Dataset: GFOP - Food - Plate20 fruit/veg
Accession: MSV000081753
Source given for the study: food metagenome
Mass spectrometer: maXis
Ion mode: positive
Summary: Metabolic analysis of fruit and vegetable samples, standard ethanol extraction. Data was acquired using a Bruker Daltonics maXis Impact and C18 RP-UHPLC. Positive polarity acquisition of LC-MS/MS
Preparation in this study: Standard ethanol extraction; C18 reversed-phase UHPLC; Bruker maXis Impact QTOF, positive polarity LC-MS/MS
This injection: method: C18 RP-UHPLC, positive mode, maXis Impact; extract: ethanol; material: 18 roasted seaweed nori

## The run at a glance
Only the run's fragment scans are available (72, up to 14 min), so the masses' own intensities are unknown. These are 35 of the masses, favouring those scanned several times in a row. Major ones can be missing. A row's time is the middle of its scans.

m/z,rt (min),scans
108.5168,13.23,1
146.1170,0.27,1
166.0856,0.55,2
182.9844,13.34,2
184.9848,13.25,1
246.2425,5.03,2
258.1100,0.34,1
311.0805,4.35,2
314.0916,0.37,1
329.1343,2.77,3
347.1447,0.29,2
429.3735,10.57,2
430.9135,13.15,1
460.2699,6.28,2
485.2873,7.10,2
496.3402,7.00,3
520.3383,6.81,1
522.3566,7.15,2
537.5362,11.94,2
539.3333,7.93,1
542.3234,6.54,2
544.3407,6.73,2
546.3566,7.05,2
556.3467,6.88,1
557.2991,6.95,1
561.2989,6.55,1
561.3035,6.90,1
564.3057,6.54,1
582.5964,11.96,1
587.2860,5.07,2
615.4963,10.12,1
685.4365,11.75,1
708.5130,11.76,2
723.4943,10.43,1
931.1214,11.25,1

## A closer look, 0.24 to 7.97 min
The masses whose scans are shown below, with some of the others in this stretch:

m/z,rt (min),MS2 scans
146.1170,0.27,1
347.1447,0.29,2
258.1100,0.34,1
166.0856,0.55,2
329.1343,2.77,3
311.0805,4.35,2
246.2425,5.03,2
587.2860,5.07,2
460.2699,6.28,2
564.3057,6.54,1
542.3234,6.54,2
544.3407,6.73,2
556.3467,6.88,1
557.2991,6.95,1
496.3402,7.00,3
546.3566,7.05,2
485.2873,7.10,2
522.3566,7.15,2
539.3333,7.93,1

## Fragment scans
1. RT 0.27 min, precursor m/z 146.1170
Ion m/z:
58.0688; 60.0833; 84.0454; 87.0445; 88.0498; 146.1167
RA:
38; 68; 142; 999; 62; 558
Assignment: Tentatively Acetylcholine, CC(=O)OCC[N+](C)(C)C (C7H16NO2, [M]+).
Ranked candidates for C7H16NO2 [M]+: Acetylcholine, CC(=O)OCC[N+](C)(C)C: 0.70; Deoxycarnitine, C[N+](C)(C)CCCC(=O)O: 0.05; other: 0.25
Peak formulas, by exact mass: 84.0454: C4H6NO+; 87.0445: C4H7O2+ loss of C3H9N; 146.1167: C7H16NO2+ (precursor)

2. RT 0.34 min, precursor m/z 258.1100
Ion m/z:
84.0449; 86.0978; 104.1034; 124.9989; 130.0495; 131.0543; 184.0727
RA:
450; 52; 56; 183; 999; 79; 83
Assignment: Ion formula probably C8H21NO6P+.
Peak formulas, by exact mass: 84.0449: C4H6NO+; 124.9989: C2H6O4P+; 130.0495: C5H8NO3+; 184.0727: C5H15NO4P+ loss of C3H6O2

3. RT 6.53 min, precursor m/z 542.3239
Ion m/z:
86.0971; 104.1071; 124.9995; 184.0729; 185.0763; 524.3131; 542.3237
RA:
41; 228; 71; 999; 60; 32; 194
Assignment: Fragments are those of a lysophosphatidylcholine. Mass fits LPC 20:5, C28H48NO7P, as [M+H]+.
Peak formulas, by exact mass: 86.0971: C5H12N+; 104.1071: C5H14NO+; 124.9995: C2H6O4P+; 184.0729: C5H15NO4P+; 542.3237: C28H49NO7P+ (precursor)

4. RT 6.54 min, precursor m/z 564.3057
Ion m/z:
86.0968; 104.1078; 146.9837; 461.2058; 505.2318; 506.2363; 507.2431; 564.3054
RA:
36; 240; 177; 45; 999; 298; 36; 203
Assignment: Comes out with scan 3, and together they fit one molecule, C28H48NO7P, as [M+H]+ there and [M+Na]+ here. Probably LPC 20:5, C28H48NO7P, as [M+Na]+.
Peak formulas, by exact mass: 104.1078: C5H14NO+; 146.9837: C4H4O4P+; 461.2058: C23H35NaO6P+; 505.2318: C25H39NaO7P+ loss of C3H9N; 564.3054: C28H48NNaO7P+ (precursor)

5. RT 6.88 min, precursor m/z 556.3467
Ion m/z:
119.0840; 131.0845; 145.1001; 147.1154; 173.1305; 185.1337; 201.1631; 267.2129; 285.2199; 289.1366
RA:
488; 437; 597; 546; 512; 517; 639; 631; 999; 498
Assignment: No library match. No formula scored well.

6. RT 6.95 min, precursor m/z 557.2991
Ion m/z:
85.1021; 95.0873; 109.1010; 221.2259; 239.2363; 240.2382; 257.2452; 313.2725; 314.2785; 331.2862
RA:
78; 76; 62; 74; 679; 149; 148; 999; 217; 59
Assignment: A weak lead: SQMG 16:0, C25H48O11S, [M+H]+.
Peak formulas, by exact mass: 85.1021: C6H13+; 109.1010: C8H13+; 221.2259: C16H29+; 239.2363: C16H31O+; 313.2725: C19H37O3+; 331.2862: C19H39O4+

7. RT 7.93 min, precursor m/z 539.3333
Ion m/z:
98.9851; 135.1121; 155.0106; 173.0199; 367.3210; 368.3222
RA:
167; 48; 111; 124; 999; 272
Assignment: Probably LPG 20:1, C26H51O9P, as [M+H]+.
Peak formulas, by exact mass: 98.9851: H4O4P+; 155.0106: C3H8O5P+; 173.0199: C3H10O6P+; 367.3210: C23H43O3+

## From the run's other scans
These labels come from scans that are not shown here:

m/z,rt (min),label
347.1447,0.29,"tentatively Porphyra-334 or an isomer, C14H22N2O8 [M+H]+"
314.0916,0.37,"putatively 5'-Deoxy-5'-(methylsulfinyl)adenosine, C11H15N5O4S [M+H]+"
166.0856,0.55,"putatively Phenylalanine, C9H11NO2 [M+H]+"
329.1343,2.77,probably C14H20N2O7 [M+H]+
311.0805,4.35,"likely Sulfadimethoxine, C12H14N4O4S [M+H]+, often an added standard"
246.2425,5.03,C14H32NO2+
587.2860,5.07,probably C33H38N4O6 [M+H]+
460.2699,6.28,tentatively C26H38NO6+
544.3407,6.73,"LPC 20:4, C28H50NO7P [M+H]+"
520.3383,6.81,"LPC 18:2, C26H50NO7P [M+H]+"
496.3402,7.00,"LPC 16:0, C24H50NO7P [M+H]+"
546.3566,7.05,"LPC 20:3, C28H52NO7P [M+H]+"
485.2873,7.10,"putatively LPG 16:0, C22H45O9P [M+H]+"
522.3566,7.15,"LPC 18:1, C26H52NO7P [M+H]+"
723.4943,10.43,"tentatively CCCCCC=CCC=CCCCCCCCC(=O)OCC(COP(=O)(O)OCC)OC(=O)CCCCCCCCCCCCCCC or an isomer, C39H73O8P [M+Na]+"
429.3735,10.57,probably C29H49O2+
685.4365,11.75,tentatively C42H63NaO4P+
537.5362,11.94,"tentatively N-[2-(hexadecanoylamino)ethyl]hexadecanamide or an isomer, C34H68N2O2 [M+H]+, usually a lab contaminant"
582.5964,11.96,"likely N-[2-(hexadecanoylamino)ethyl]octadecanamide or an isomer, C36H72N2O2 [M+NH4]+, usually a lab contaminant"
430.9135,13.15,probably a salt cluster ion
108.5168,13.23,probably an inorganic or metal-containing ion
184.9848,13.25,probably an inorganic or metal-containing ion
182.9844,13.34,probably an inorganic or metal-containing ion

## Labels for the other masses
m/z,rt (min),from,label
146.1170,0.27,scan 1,"tentatively Acetylcholine, C7H16NO2 [M]+"
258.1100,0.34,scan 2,tentatively C8H21NO6P+
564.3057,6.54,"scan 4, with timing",probably [M+Na]+ of the molecule that gives 542.3234 (LPC 20:5)
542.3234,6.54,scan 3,"LPC 20:5, C28H48NO7P [M+H]+"
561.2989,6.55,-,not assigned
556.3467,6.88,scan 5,not assigned
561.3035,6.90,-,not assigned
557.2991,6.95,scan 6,"tentatively SQMG 16:0, C25H48O11S [M+H]+"
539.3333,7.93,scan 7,"likely LPG 20:1, C26H51O9P [M+H]+"
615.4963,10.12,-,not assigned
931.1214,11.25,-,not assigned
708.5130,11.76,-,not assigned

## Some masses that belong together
- At 6.54 min, 2 masses probably come from one molecule, LPC 20:5 (C28H48NO7P): 542.3234 [M+H]+ and 564.3057 [M+Na]+.